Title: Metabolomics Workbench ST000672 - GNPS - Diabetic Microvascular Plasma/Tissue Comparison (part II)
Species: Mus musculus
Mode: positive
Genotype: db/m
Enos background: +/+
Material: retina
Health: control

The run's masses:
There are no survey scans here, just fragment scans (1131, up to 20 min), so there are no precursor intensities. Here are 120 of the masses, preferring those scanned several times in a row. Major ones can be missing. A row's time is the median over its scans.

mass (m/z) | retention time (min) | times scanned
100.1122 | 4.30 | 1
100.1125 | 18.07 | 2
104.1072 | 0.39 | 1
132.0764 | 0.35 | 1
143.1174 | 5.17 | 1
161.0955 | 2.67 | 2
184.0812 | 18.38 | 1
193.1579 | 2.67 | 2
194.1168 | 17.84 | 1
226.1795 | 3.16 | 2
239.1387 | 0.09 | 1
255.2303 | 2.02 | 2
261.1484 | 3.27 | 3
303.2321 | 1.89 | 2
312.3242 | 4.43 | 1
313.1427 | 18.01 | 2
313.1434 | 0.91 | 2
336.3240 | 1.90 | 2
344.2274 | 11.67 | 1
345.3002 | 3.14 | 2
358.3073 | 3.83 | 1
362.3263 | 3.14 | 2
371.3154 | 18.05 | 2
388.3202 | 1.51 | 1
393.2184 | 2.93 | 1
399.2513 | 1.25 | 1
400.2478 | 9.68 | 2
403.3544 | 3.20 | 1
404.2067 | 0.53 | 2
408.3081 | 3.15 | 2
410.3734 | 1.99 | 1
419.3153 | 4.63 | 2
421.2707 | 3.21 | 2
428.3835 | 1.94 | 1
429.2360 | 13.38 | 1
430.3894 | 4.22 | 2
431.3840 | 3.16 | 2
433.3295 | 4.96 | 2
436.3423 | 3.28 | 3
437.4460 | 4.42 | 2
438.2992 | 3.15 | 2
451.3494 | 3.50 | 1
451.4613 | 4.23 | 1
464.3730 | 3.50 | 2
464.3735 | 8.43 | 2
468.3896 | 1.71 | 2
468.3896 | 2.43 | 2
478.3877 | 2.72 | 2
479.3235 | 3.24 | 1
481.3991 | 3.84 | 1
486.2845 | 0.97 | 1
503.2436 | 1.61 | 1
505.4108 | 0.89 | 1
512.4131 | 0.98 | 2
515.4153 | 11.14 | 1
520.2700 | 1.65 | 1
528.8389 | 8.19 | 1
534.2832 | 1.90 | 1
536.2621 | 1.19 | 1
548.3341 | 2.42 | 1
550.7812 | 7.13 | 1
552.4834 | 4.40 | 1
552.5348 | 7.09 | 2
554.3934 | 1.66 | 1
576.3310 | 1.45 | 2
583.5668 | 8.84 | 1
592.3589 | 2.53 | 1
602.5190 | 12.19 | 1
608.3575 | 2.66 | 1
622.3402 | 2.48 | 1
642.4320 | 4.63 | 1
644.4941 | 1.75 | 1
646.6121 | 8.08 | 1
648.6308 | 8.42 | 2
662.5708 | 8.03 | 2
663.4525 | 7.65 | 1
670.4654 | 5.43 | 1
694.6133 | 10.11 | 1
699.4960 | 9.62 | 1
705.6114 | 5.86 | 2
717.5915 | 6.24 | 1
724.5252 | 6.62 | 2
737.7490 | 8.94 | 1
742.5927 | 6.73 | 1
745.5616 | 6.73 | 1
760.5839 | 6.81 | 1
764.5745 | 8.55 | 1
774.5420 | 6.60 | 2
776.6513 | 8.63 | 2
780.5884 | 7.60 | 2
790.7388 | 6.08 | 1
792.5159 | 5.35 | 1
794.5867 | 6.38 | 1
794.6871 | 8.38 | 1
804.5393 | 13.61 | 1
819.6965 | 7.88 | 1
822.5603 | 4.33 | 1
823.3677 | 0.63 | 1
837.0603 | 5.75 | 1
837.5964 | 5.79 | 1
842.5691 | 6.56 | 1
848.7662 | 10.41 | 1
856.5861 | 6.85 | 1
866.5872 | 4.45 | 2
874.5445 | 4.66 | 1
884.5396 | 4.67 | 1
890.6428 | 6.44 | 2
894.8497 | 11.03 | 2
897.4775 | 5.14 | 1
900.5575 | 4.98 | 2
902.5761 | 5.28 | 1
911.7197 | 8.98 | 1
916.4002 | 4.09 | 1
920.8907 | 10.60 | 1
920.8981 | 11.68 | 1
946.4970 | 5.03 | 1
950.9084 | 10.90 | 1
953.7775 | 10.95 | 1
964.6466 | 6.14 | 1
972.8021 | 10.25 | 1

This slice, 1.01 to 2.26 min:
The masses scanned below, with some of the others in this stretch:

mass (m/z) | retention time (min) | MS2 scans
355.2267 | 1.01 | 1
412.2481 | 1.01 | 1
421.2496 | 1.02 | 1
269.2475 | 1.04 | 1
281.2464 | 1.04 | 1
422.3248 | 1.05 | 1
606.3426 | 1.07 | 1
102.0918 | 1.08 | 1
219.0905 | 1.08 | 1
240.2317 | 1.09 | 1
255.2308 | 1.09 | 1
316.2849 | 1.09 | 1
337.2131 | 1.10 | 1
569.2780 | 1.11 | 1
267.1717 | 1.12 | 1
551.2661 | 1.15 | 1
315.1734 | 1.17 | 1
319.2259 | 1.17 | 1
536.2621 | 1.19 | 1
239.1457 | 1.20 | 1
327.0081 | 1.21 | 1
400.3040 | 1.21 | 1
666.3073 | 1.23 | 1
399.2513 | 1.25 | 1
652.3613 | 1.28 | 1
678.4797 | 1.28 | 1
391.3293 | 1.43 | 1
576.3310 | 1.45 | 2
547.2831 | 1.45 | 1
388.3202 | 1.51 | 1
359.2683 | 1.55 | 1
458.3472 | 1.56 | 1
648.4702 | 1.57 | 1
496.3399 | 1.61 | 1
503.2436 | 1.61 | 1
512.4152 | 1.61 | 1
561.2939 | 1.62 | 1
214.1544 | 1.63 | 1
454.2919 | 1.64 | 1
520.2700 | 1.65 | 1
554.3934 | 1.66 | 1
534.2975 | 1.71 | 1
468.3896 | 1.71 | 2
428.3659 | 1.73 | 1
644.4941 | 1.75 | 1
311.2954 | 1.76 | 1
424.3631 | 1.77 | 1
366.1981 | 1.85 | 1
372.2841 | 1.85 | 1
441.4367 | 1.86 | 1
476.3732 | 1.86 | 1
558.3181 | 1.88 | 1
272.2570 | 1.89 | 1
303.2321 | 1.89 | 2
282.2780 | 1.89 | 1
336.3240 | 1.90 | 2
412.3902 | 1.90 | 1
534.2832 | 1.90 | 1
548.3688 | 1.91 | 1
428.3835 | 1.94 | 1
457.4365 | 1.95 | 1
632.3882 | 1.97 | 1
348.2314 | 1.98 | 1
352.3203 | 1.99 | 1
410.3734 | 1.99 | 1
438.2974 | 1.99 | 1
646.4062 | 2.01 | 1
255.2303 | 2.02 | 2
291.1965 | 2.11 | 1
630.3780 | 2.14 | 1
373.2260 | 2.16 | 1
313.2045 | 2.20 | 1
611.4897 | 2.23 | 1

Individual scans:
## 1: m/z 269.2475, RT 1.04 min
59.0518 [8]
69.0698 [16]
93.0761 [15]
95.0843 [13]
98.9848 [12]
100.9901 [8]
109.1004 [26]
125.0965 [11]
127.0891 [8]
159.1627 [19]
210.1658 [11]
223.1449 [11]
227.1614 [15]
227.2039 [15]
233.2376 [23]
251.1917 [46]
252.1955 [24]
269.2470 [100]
Ion formula probably C17H33O2+.

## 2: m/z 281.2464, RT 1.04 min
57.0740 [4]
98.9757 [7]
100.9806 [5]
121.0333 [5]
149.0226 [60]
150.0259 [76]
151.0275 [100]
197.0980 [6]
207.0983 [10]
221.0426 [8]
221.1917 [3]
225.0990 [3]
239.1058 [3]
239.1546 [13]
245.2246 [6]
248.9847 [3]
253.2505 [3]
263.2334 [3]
Ion formula probably C18H33O2+. A better scan would help confirm this. Much of the strong signal is not assigned to this ion.

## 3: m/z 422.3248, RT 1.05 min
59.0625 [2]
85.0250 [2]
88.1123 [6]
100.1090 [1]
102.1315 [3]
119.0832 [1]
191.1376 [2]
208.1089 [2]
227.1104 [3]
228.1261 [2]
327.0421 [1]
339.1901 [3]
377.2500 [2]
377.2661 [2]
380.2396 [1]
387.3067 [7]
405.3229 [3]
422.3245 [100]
Losses from the precursor: C2H7N to 377.2661. Small ions: 88.1123 C5H14N+. No confident formula. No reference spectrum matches.

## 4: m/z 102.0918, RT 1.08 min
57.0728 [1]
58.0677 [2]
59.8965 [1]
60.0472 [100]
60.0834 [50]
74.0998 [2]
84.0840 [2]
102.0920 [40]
Ion formula probably C5H12NO+.

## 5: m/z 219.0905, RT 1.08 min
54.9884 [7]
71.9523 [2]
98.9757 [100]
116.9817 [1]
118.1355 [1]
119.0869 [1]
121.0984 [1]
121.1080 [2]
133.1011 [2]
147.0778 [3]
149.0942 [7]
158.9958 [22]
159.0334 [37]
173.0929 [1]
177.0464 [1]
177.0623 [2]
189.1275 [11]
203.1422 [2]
Reads as metal adduct ion. Confidence 0.71.

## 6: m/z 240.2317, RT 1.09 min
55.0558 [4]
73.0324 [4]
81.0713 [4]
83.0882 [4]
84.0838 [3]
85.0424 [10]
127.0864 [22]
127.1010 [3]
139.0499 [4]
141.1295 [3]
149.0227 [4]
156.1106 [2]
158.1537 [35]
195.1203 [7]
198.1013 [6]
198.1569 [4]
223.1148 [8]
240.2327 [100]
Ion formula probably C15H30NO+. Another ion of the same compound would help confirm this.

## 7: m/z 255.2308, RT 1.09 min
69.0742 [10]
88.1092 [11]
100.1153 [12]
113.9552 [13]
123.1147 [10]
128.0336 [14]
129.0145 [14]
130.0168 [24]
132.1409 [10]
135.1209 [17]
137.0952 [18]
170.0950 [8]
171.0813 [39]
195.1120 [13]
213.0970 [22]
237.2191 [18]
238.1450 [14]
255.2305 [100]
Ion formula probably C16H31O2+. A better scan would help confirm this.

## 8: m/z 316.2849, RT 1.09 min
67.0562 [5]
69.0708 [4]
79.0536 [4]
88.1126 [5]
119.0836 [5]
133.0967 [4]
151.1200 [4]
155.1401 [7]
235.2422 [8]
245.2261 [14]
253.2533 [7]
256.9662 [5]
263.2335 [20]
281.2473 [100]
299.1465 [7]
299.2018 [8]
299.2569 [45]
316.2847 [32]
Likely formula C18H34O3 ([M+NH4]+, ion C18H38NO3+). Confidence 0.95. Class: Fatty Acyls.
Assigned peaks:
79.0536 = C6H7+
235.2422 = C17H31+
245.2261 = C18H29+
253.2533 = C17H33O+
281.2473 = C18H33O2+
299.2569 = C18H35O3+
316.2847 = C18H38NO3+ precursor
Structure candidates for C18H34O3 [M+NH4]+, most likely first:
10-Oxooctadecanoic acid, CCCCCCCCC(=O)CCCCCCCCC(=O)O 19%
FA 18:1+1O, CCCCCCCCC1OC1CCCCCCCC(=O)O 13%
9-Oxooctadecanoic acid, CCCCCCCCCC(=O)CCCCCCCC(=O)O 10%
8-oxo-octadecanoic acid, CCCCCCCCCCC(=O)CCCCCCC(=O)O 3%
12-Oxooctadecanoic acid, CCCCCCC(=O)CCCCCCCCCCC(=O)O 3%
none of these 52%

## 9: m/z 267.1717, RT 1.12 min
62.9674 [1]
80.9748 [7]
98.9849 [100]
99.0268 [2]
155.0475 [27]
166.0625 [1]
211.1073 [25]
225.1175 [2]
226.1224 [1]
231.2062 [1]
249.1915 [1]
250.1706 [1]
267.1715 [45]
Tributyl phosphate, CCCCOP(=O)(OCCCC)OCCCC; C12H27O4P, [M+H]+. No standard was run. Confidence 0.92. Class: Organic phosphoric acids and derivatives.
Assigned peaks:
98.9849 = H4O4P+
155.0475 = C4H12O4P+
267.1715 = C12H28O4P+ precursor
Structure candidates for C12H27O4P [M+H]+, most likely first:
Tributyl phosphate, CCCCOP(=O)(OCCCC)OCCCC 92%
none of these 8%

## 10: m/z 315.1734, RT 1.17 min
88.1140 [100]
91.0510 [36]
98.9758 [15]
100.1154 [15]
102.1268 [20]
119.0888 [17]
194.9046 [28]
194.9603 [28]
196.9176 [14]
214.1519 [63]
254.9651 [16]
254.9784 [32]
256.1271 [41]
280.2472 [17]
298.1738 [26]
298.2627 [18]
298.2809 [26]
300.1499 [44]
Small ions: 102.1268 C6H16N+. No confident formula. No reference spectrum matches.

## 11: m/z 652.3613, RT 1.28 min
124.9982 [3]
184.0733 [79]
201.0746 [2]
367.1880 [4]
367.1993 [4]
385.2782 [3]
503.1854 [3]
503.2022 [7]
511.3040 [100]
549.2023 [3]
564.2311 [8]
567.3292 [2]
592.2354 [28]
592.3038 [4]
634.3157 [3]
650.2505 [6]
Candidate ion formulas, none certain: C41H50NO6+ 0.28. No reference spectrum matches.

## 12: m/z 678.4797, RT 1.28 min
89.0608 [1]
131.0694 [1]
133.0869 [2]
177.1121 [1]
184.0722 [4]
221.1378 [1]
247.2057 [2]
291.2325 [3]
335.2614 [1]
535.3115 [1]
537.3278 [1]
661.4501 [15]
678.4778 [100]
Likely formula C35H64O11 ([M+NH4]+, ion C35H68NO11+). Confidence 0.97.
Assigned peaks:
133.0869 = C6H13O3+
177.1121 = C8H17O4+
247.2057 = C17H27O+
291.2325 = C19H31O2+
535.3115 = C26H47O11+
537.3278 = C26H49O11+
661.4501 = C35H65O11+
678.4778 = C35H68NO11+ precursor
Structure candidates for C35H64O11 [M+NH4]+, most likely first:
CCCCCCCCCc1ccc(OCCOCCOCCOCCOCCOCCOCCOCCOCCOCCO)cc1 49%
CCCCCCCCCc1ccccc1OCCOCCOCCOCCOCCOCCOCCOCCOCCOCCO 9%
CCC(C)CCC(CC)c1ccc(OCCOCCOCCOCCOCCOCCOCCOCCOCCOCCO)cc1 4%
CC(C)C(C)CC(C)(C)c1ccc(OCCOCCOCCOCCOCCOCCOCCOCCOCCOCCO)cc1 4%
none of these 34%

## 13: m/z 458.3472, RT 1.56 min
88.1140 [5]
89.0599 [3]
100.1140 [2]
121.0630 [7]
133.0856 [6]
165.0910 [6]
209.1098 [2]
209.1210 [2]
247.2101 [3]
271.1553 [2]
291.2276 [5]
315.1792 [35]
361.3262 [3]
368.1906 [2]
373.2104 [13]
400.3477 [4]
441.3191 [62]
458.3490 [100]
Likely formula C25H44O6 ([M+NH4]+, ion C25H48NO6+). Confidence 0.96. Class: Benzene and substituted derivatives.
Assigned peaks:
165.0910 = C10H13O2+
315.1792 = C16H27O6+
441.3191 = C25H45O6+
458.3490 = C25H48NO6+ precursor
Structure candidates for C25H44O6 [M+NH4]+, most likely first:
CCCCCCC(C)(C)c1ccc(OCCOCCOCCOCCOCCO)cc1 50%
CCCCCCCCCc1ccc(OCCOCCOCCOCCOCCO)cc1 6%
CCC(C)CCC(CC)c1ccc(OCCOCCOCCOCCOCCO)cc1 4%
CCCCCC(C)(CC)c1ccc(OCCOCCOCCOCCOCCO)cc1 4%
none of these 36%

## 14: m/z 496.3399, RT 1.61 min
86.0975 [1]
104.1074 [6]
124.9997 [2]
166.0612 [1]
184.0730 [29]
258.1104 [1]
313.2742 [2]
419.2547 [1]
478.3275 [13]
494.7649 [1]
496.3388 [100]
[M+H]+ of LPC 16:0, C24H50NO7P (rule-based lipid annotation).
Assigned peaks:
104.1074 = C5H14NO+
124.9997 = C2H6O4P+
184.0730 = C5H15NO4P+
313.2742 = C19H37O3+
478.3275 = C24H49NO6P+
496.3388 = C24H51NO7P+ precursor

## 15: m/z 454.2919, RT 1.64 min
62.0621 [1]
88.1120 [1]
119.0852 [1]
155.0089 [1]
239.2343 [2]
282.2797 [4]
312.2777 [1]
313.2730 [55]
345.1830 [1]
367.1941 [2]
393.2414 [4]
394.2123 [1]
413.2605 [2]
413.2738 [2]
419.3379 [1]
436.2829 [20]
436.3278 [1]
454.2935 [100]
Fragments are those of a lysophosphatidylethanolamine. Mass fits LPE 16:0, C21H44NO7P, as [M+H]+.
Assigned peaks:
282.2797 = C18H36NO+
313.2730 = C19H37O3+
393.2414 = C19H38O6P+
436.2829 = C21H43NO6P+
454.2935 = C21H45NO7P+ precursor

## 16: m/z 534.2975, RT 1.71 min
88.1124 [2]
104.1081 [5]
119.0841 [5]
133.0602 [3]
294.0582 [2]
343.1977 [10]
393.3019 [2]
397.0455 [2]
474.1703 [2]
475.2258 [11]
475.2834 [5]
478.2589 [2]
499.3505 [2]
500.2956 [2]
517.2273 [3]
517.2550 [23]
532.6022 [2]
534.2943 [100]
Losses from the precursor: C3H9N to 475.2258. Small ions: 88.1124 C5H14N+. No confident formula. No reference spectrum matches.

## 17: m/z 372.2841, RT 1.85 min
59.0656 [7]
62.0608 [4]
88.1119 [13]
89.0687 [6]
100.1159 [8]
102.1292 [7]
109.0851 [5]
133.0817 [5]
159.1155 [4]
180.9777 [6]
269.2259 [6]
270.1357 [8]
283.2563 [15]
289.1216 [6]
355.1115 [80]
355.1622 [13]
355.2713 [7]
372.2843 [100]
Small ions: 88.1119 C5H14N+, 62.0608 C2H8NO+. No confident formula. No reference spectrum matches.

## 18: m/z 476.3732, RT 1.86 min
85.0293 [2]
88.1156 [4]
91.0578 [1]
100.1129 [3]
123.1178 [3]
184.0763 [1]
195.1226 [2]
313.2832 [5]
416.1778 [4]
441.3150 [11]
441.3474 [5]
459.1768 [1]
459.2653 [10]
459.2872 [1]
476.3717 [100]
Small ions: 123.1178 C9H15+, 100.1129 C6H14N+, 85.0293 C4H5O2+. No confident formula. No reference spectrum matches.

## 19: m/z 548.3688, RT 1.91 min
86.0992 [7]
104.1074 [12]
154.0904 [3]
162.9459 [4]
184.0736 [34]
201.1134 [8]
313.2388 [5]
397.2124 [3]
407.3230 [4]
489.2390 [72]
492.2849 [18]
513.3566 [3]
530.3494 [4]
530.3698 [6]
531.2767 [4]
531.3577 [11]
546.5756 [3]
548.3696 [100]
LPC 20:2, C28H54NO7P, [M+H]+; lysophosphatidylcholine by its class-specific fragments.
Assigned peaks:
104.1074 = C5H14NO+
184.0736 = C5H15NO4P+
201.1134 = C10H17O4+
313.2388 = C18H33O4+
548.3696 = C28H55NO7P+ precursor

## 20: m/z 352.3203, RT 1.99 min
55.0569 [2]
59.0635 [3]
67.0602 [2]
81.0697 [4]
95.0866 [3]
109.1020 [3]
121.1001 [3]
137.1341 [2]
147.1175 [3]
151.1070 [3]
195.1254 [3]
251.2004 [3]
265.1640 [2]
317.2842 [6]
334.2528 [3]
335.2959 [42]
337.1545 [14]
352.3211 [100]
The ion is C22H42NO2+. Confidence 0.99.
Assigned peaks:
81.0697 = C6H9+
109.1020 = C8H13+
147.1175 = C11H15+
251.2004 = C16H27O2+
317.2842 = C22H37O+
335.2959 = C22H39O2+
352.3211 = C22H42NO2+ precursor

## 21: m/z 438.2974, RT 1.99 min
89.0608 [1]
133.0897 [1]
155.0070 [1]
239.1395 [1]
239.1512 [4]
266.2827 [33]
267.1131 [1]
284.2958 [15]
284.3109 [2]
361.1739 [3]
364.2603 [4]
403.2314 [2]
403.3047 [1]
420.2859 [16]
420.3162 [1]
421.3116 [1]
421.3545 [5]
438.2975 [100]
Lipid LPE O-16:1 (C21H44NO6P, [M+H]+); chains and positions are not fixed. Confidence 0.90.
Assigned peaks:
239.1512 = C13H21NO3+•
266.2827 = C18H36N+
284.2958 = C18H38NO+
364.2603 = C18H39NO4P+
420.2859 = C21H43NO5P+
438.2975 = C21H45NO6P+ precursor

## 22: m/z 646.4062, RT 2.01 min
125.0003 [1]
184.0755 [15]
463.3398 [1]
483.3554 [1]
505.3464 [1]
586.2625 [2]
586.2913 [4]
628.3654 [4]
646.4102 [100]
Ion formula probably C33H61NO9P+. Confidence 0.73. Class: Glycerophospholipids.
Assigned peaks:
125.0003 = C2H6O4P+
184.0755 = C12H10NO+
463.3398 = C28H47O5+
646.4102 = C33H61NO9P+ precursor

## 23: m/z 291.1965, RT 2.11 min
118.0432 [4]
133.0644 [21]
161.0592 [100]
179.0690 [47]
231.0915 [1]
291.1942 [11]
Octinoxate, CCCCC(CC)COC(=O)C=Cc1ccc(OC)cc1; C18H26O3, [M+H]+. No standard was run. Confidence 0.99. Class: Cinnamic acids and derivatives.
Assigned peaks:
133.0644 = C9H9O+ (*C=Cc1ccc(OC)cc1)
161.0592 = C10H9O2+ (*C(=O)C=Cc1ccc(OC)cc1)
291.1942 = C18H27O3+ precursor
Structure candidates for C18H26O3 [M+H]+, most likely first:
Octinoxate, CCCCC(CC)COC(=O)C=Cc1ccc(OC)cc1 99%
none of these 1%

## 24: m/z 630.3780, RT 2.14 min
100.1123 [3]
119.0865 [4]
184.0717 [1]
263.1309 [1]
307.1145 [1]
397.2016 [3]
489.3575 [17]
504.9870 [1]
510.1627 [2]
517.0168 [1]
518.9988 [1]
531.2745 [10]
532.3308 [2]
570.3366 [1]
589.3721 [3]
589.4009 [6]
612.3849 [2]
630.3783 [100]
Losses from the precursor: C2H8NO4P to 489.3575. Small ions: 100.1123 C6H14N+. No confident formula. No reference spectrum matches.

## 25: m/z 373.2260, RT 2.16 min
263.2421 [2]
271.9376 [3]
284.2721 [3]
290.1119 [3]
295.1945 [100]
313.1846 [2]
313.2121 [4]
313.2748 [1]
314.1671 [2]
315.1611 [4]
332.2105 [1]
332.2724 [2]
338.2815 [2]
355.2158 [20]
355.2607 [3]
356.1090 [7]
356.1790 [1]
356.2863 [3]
Losses from the precursor: H2O to 355.2158. Candidate ion formulas, none certain: C25H29N2O+ 0.84. If right, neutral C25H28N2O, [M+H]+. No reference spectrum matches.

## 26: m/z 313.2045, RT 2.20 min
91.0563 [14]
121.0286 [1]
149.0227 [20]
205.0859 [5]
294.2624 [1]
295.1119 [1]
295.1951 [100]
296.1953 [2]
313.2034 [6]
Losses from the precursor: H2O to 295.1951. Candidate ion formulas, none certain: C16H30N2O2P+ 0.21. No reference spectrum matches.

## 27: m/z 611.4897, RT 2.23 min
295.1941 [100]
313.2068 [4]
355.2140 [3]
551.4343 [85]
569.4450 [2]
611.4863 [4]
Candidate ion formulas, none certain: C35H68N2O4P+ 0.10. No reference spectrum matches.

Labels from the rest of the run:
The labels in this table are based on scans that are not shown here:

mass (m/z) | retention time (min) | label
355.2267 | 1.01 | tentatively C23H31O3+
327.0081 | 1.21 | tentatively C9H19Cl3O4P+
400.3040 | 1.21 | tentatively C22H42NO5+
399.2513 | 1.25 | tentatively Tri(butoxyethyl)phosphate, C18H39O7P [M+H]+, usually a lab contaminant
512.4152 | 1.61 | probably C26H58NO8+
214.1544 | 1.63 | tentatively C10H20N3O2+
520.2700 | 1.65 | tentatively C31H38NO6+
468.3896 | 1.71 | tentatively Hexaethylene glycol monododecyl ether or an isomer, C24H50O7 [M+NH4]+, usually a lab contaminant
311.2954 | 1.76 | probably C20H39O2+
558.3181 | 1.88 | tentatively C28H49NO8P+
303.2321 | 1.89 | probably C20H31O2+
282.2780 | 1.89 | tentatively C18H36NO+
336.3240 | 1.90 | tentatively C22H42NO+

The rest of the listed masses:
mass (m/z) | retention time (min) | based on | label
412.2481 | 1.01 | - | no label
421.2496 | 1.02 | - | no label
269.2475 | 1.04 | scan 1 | tentatively C17H33O2+
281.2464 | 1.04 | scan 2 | tentatively C18H33O2+ (the spectrum may be mixed)
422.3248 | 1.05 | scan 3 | no label
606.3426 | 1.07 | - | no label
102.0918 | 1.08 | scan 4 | tentatively C5H12NO+
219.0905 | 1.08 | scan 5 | probably a metal adduct ion
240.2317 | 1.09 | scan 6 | tentatively C15H30NO+
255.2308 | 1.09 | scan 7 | tentatively C16H31O2+
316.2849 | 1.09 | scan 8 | probably C18H34O3 [M+NH4]+
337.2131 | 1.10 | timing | probably [M+K]+ of the molecule that gives 316.2849 (C18H34O3)
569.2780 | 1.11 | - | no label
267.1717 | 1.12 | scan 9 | Tributyl phosphate, C12H27O4P [M+H]+, usually a lab contaminant
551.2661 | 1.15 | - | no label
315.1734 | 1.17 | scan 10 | no label
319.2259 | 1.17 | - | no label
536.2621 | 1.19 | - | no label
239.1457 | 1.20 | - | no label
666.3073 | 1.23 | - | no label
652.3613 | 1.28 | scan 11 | no label
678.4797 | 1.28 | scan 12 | probably C35H64O11 [M+NH4]+
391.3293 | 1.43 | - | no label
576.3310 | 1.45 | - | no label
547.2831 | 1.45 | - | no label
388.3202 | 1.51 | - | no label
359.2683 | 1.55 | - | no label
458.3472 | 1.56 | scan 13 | probably C25H44O6 [M+NH4]+
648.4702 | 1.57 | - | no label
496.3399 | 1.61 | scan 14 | LPC 16:0, C24H50NO7P [M+H]+
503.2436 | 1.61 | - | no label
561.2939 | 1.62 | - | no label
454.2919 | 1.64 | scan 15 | LPE 16:0, C21H44NO7P [M+H]+
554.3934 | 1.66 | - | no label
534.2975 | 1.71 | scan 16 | no label
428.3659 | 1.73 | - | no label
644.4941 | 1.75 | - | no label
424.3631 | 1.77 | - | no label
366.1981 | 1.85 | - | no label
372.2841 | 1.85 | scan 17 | no label
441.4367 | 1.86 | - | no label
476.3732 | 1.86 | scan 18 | no label
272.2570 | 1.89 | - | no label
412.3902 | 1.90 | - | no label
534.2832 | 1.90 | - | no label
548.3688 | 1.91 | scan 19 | LPC 20:2, C28H54NO7P [M+H]+
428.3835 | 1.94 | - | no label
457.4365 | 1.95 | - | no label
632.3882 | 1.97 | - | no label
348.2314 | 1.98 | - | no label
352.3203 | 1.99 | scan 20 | C22H42NO2+
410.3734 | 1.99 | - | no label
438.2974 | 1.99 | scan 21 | LPE O-16:1, C21H44NO6P [M+H]+
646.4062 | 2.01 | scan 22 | tentatively C33H61NO9P+
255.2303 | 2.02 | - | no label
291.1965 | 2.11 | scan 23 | Octinoxate, C18H26O3 [M+H]+, usually a lab contaminant
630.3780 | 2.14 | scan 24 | no label
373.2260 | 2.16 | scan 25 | no label
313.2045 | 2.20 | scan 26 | no label
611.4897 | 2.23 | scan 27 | no label

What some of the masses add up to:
- At 1.09 min, 2 masses probably come from one molecule, C18H34O3: 316.2849 [M+NH4]+ and 337.2131 [M+K]+.